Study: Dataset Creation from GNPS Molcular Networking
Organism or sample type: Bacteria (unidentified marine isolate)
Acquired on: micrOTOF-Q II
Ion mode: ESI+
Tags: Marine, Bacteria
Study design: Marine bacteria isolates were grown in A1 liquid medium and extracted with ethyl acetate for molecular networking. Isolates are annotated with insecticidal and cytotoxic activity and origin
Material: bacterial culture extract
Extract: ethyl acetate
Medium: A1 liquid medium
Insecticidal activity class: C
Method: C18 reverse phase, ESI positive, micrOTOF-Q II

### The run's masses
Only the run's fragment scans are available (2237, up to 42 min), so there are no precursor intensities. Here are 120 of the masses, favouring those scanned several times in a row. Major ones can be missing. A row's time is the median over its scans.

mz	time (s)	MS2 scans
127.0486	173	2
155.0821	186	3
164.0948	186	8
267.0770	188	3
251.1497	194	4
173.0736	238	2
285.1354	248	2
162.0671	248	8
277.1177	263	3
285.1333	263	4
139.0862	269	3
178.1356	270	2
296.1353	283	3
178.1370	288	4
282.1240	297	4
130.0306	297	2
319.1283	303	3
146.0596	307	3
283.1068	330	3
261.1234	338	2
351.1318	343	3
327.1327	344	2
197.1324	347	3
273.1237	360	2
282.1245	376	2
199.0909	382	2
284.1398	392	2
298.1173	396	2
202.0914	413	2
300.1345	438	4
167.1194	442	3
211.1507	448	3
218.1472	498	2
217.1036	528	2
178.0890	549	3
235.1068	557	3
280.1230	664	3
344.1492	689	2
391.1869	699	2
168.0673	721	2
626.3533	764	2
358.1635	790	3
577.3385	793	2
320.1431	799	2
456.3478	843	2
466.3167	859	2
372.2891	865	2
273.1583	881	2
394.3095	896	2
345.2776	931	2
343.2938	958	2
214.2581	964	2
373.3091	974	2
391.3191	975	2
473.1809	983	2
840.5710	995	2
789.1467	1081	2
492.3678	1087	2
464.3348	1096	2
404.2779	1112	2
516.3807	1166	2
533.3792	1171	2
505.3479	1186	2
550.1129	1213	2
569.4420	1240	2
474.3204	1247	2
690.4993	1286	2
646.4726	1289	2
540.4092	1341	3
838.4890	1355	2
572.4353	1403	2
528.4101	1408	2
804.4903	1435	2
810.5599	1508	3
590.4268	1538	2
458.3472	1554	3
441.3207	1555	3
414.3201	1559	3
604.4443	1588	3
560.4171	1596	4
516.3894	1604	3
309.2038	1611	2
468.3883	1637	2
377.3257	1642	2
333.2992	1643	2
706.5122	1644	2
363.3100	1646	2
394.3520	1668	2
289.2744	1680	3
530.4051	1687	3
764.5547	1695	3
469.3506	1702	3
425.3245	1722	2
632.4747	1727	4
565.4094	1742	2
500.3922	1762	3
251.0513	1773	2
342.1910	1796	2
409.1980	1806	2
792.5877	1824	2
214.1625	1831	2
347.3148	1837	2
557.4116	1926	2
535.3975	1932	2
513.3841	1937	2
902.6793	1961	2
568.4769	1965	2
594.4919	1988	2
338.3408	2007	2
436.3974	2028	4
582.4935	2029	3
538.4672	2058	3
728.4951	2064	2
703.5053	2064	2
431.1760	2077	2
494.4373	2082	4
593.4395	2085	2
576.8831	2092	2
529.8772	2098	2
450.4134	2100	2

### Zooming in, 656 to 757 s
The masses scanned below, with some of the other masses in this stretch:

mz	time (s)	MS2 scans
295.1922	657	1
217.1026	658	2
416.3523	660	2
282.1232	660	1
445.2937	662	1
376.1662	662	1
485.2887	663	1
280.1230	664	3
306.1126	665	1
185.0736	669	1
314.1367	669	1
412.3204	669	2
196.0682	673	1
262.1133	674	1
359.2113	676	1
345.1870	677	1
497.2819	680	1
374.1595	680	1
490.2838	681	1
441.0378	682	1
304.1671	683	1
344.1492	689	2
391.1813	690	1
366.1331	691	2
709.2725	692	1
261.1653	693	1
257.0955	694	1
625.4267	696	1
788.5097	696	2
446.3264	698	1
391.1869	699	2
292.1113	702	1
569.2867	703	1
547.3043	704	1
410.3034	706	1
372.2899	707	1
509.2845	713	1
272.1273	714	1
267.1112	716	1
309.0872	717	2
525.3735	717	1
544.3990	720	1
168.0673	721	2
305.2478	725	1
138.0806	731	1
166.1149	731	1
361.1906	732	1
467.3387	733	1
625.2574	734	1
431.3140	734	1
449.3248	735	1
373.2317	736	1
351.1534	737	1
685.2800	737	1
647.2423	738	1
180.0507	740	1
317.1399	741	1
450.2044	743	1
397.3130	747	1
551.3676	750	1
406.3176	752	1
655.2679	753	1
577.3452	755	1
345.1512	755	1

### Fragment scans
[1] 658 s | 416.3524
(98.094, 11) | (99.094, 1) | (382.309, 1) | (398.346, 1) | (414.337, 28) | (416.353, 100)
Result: Ion formula C27H46NO2+; adduct and structure open.

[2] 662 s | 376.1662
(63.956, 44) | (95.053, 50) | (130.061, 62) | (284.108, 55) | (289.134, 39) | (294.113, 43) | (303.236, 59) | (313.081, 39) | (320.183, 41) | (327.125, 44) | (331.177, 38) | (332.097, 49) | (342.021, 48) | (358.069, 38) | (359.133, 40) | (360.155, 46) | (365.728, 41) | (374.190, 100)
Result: No formula scored well. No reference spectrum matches.

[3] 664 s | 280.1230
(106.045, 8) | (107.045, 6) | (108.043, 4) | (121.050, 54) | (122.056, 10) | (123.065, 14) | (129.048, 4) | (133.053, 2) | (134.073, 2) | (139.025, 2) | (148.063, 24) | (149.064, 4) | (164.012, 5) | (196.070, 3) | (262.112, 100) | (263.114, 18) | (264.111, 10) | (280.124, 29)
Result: C12H18N5OS+; most likely C12H17N5OS as [M+H]+. No structure assigned.
Structure candidates for C12H17N5OS [M+H]+, most likely first:
CSc1nc(NCC=C(C)CO)c2c(ncn2C)n1, p=0.13
none of these, p=0.87
Fragment ions:
121.050: C5H5N4+
123.065: C5H7N4+
262.112: C12H16N5S+ loss of H2O
280.124: C12H18N5OS+ precursor

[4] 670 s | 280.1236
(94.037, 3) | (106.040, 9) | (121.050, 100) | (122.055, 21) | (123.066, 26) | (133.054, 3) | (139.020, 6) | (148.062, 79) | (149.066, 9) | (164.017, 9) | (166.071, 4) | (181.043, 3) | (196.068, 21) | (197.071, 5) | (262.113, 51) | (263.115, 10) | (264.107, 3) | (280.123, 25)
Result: C12H18N5OS+; most likely C12H17N5OS as [M+H]+. No structure assigned.
Structure candidates for C12H17N5OS [M+H]+, most likely first:
CSc1nc(NCC=C(C)CO)c2c(ncn2C)n1, p=0.13
none of these, p=0.87
Fragment ions:
106.040: C5H4N3+
121.050: C5H5N4+
123.066: C5H7N4+
139.020: C7H7OS+
164.017: C8H6NOS+
262.113: C12H16N5S+ loss of H2O
280.123: C12H18N5OS+ precursor

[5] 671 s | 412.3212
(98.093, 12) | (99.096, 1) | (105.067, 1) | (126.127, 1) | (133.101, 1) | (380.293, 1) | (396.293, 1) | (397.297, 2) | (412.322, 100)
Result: Ion formula C27H42NO2+; adduct and structure open.

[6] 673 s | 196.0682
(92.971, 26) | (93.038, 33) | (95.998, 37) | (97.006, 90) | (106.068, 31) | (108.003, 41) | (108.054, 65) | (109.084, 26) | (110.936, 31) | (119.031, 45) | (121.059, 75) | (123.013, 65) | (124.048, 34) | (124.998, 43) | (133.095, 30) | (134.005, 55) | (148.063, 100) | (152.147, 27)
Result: Mass differences fit CH4S to 148.063. Fragments with one fitting formula: 133.095 C5H13N2O2+. No formula scored well. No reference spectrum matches.

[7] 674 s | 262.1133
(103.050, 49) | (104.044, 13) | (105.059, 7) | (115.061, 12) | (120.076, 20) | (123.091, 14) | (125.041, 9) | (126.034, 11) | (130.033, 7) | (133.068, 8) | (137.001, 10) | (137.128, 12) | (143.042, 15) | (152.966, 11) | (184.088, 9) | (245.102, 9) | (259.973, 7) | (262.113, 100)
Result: Ion formula probably C12H16N5S+. This ion alone may not settle the call.

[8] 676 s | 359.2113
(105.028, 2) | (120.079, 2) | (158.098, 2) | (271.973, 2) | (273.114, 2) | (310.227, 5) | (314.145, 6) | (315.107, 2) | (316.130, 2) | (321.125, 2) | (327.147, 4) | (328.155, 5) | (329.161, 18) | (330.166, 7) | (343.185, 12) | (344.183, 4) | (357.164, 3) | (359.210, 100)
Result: Ion formula probably C24H27N2O+.

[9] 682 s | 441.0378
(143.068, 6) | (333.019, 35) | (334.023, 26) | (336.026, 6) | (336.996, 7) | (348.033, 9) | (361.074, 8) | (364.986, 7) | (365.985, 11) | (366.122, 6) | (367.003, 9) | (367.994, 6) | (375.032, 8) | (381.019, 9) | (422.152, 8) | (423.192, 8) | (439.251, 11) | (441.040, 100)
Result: No formula scored well. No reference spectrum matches.

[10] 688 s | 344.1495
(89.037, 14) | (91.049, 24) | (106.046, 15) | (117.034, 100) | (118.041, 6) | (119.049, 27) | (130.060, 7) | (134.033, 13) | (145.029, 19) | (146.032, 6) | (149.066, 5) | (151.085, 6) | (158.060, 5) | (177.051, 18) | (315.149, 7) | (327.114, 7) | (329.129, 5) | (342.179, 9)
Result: Ion formula C19H22NO5+; adduct and structure open. Likely class: Cinnamic acids and derivatives.
Fragment ions:
89.037: C7H5+
117.034: C8H5O+
119.049: C8H7O+
145.029: C9H5O2+
158.060: C10H8NO+

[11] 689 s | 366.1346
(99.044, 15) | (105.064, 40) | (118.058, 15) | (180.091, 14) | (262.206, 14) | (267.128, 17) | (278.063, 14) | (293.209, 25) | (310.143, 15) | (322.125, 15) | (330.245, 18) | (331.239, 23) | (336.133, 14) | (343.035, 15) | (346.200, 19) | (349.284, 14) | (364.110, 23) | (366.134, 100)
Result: Ion formula probably C19H21NNaO5+. This ion alone may not settle the call. Some main peaks are unassigned, so the spectrum may be mixed.

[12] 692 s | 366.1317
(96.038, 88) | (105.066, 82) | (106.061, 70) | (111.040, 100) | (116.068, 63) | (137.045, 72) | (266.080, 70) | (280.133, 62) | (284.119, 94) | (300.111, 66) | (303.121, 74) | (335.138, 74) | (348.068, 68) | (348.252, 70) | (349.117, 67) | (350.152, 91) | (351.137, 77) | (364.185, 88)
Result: Ion formula C19H21NNaO5+; adduct and structure open. This ion alone may not settle the call.

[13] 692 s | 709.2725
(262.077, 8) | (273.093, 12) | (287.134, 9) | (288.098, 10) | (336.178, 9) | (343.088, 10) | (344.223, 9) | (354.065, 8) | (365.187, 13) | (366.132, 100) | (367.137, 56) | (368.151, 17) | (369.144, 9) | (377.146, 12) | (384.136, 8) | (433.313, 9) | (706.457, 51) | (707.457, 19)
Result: Likely n-feruloyl-3-methoxytyramine, COc1cc(C=CC(=O)NCCc2ccc(O)c(OC)c2)ccc1O or a close isomer (C19H21NO5, [2M+Na]+). This ion alone may not settle the call.
Fragment ions:
262.077: C6H16NO10+

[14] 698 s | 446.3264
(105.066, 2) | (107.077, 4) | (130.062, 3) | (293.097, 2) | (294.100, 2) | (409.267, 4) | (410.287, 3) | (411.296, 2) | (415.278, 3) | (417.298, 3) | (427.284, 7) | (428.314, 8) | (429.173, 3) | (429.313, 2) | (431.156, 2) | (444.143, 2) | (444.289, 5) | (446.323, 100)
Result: Ion formula probably C27H44NO4+.

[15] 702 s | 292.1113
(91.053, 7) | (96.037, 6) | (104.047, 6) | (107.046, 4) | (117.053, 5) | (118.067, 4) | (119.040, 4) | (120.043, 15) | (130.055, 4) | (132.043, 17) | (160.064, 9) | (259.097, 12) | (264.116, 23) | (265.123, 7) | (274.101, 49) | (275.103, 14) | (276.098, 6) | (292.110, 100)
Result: Mass differences fit H2O to 274.101, CO to 264.116. Fragments with one fitting formula: 117.053 C5H9O3+. No formula scored well. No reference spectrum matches.

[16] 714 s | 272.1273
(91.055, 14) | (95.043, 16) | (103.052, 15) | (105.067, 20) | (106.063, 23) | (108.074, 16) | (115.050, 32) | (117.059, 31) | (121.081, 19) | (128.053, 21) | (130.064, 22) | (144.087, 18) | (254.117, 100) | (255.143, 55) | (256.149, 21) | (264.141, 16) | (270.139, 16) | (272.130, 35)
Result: Ion formula probably C16H18NO3+. Some main peaks are unassigned, so the spectrum may be mixed.

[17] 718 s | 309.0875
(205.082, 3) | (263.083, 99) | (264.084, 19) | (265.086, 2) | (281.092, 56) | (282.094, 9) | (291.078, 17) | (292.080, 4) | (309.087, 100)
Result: [M+H]+ of C17H12N2O4, probably Flazin, O=C(O)c1cc2c([nH]c3ccccc32)c(-c2ccc(CO)o2)n1.
Structure candidates for C17H12N2O4 [M+H]+, most likely first:
Flazin, O=C(O)c1cc2c([nH]c3ccccc32)c(-c2ccc(CO)o2)n1, p=0.74
none of these, p=0.26
Fragment ions:
263.083: C16H11N2O2+ loss of CH2O2
281.092: C16H13N2O3+ loss of CO
291.078: C17H11N2O3+ loss of H2O
309.087: C17H13N2O4+ precursor

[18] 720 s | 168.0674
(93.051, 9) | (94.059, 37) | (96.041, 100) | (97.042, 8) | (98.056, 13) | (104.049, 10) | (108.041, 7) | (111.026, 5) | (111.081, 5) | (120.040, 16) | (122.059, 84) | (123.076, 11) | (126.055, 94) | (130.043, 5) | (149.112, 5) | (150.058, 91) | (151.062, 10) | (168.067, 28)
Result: Ion formula probably C8H10NO3+.

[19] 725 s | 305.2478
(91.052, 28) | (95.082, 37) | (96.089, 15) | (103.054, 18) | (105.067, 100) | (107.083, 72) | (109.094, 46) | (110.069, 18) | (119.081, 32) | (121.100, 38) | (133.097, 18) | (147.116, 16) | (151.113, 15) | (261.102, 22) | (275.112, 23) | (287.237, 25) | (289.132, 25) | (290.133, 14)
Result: Ion formula C20H33O2+; adduct and structure open. Some main peaks are unassigned, so the spectrum may be mixed.

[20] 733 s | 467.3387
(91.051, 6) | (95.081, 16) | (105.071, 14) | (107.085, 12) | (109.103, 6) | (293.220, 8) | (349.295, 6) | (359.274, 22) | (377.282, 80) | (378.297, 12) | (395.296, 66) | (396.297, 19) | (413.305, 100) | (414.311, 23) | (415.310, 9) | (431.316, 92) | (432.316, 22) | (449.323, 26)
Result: C27H47O6+; most likely C27H46O6 as [M+H]+. No structure assigned. Likely class: Steroids and steroid derivatives.
Fragment ions:
105.071: C8H9+
107.085: C8H11+
349.295: C19H41O5+
359.274: C20H39O5+
377.282: C27H37O+
395.296: C27H39O2+
413.305: C27H41O3+ loss of 3 H2O
431.316: C27H43O4+ loss of 2 H2O
449.323: C27H45O5+ loss of H2O

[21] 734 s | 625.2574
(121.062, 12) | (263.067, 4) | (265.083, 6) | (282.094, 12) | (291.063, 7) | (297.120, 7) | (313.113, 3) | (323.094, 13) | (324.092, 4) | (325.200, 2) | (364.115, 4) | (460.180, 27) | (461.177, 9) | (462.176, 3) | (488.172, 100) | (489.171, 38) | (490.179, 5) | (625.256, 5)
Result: C36H37N2O8+; most likely C36H36N2O8 as [M+H]+. No structure assigned.
Structure candidates for C36H36N2O8 [M+H]+, most likely first:
Cannabisin D, COc1cc(C2c3cc(O)c(OC)cc3C=C(C(=O)NCCc3ccc(O)cc3)C2C(=O)NCCc2ccc(O)cc2)ccc1O, p=0.11
COc1cc(C2c3cc(O)c(OC)cc3C(=CC(=O)NCCc3ccc(O)cc3)C2C(=O)NCCc2ccc(O)cc2)ccc1O, p=0.05
Grossamide or its isomer, COc1cc(C2Oc3c(OC)cc(C=CC(=O)NCCc4ccc(O)cc4)cc3C2C(=O)NCCc2ccc(O)cc2)ccc1O, p=0.03
COc1cc(C=C(C(=O)NCCc2ccc(O)cc2)C(=Cc2ccc(O)c(OC)c2)C(=O)NCCc2ccc(O)cc2)ccc1O, p=0.03
none of these, p=0.78
Fragment ions:
121.062: C8H9O+
282.094: C13H16NO6+
297.120: C17H17N2O3+
364.115: C21H18NO5+
461.177: C31H25O4+
488.172: C28H26NO7+
489.171: C32H25O5+
625.256: C36H37N2O8+ precursor

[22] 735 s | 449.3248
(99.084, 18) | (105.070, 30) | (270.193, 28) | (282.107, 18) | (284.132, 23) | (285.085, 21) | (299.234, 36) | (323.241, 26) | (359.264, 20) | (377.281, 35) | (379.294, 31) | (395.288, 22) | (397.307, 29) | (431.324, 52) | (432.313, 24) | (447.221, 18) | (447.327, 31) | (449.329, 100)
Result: Ion formula probably C27H45O5+. This ion alone may not settle the call. Some main peaks are unassigned, so the spectrum may be mixed.

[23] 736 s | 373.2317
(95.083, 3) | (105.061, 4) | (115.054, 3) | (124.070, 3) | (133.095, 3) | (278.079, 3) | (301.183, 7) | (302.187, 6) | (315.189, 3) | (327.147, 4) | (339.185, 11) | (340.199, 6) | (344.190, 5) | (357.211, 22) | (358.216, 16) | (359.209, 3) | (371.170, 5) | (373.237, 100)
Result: Candidate ion formulas, none certain: C22H33N2OS+ 0.37. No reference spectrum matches.

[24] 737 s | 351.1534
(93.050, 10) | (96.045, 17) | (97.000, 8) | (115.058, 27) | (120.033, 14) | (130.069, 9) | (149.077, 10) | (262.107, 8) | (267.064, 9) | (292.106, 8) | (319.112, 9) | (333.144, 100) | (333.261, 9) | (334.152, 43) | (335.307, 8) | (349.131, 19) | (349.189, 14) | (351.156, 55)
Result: Candidate ion formulas, none certain: C21H23N2OS+ 0.49. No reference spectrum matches.

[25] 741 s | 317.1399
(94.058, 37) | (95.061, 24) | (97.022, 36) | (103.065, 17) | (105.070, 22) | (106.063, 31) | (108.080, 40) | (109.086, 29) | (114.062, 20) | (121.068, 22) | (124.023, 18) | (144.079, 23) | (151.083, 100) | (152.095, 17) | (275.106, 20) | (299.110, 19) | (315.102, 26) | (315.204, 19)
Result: Mass differences fit C8H13NO5 to 114.062. Fragments with one fitting formula: 95.061 C5H7N2+. No formula scored well. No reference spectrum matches.

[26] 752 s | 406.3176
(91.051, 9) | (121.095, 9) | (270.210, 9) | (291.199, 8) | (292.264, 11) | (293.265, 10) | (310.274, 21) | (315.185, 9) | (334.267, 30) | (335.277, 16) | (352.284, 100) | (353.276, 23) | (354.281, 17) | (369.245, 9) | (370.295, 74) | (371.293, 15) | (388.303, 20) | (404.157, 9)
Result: Ion formula probably C21H44NO6+.
Fragment ions:
292.264: C19H34NO+
310.274: C19H36NO2+
335.277: C18H39O5+ loss of C3H5NO
352.284: C21H38NO3+ loss of 3 H2O
370.295: C21H40NO4+ loss of 2 H2O
388.303: C21H42NO5+ loss of H2O

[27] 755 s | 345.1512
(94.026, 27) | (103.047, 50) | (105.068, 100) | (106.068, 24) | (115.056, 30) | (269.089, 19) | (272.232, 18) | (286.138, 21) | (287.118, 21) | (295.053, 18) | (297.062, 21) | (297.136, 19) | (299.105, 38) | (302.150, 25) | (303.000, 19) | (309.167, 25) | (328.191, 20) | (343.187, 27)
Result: Mass differences fit C2H6O to 299.105. No formula scored well. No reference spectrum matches.

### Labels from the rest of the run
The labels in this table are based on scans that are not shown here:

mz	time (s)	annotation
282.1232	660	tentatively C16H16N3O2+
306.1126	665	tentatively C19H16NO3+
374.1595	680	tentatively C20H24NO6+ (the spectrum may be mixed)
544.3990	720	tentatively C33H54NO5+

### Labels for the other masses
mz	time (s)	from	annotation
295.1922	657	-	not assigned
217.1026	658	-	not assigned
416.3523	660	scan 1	probably C27H46NO2+
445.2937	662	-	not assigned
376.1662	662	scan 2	not assigned
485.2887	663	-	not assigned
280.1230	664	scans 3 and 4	probably C12H17N5OS [M+H]+
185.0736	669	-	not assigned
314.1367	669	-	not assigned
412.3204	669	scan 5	probably C27H42NO2+
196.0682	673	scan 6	not assigned
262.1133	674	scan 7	tentatively C12H16N5S+
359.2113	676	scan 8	tentatively C24H27N2O+
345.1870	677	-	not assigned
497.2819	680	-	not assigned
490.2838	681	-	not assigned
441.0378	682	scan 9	not assigned
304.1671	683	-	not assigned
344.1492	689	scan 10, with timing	probably [M+H]+ of the molecule that gives 709.2725 (likely n-feruloyl-3-methoxytyramine or an isomer)
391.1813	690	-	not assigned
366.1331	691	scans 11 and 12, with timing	probably [M+Na]+ of the molecule that gives 709.2725 (likely n-feruloyl-3-methoxytyramine or an isomer)
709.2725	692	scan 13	likely n-feruloyl-3-methoxytyramine or an isomer, C19H21NO5 [2M+Na]+
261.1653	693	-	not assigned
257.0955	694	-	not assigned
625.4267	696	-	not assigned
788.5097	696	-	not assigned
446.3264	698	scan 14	tentatively C27H44NO4+
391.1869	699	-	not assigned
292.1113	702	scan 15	not assigned
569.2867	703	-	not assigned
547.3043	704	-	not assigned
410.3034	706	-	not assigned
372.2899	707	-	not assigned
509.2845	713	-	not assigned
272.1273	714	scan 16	tentatively C16H18NO3+ (the spectrum may be mixed)
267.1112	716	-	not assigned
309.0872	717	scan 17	likely Flazin, C17H12N2O4 [M+H]+
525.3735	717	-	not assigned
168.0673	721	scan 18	tentatively C8H10NO3+
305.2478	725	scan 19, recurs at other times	probably C20H33O2+ (the spectrum may be mixed) (perhaps background, or a peak's tail)
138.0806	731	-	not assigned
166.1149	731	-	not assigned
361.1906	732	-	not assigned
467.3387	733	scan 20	probably C27H46O6 [M+H]+
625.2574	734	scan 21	probably C36H36N2O8 [M+H]+
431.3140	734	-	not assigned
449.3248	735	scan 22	tentatively C27H45O5+ (the spectrum may be mixed)
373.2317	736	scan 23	not assigned
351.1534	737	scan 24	not assigned
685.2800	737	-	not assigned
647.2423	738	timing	probably [M+Na]+ of the molecule that gives 625.2574 (C36H36N2O8)
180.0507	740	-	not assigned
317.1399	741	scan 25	not assigned
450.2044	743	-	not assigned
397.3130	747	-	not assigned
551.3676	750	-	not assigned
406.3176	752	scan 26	tentatively C21H44NO6+
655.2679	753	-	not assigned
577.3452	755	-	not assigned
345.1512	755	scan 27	not assigned

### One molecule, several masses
- At 692 s, 3 masses probably come from one molecule, likely n-feruloyl-3-methoxytyramine or an isomer (C19H21NO5): 709.2725 [2M+Na]+, 344.1492 [M+H]+ and 366.1331 [M+Na]+.
- At 734 s, 2 masses probably come from one molecule, C36H36N2O8: 625.2574 [M+H]+ and 647.2423 [M+Na]+.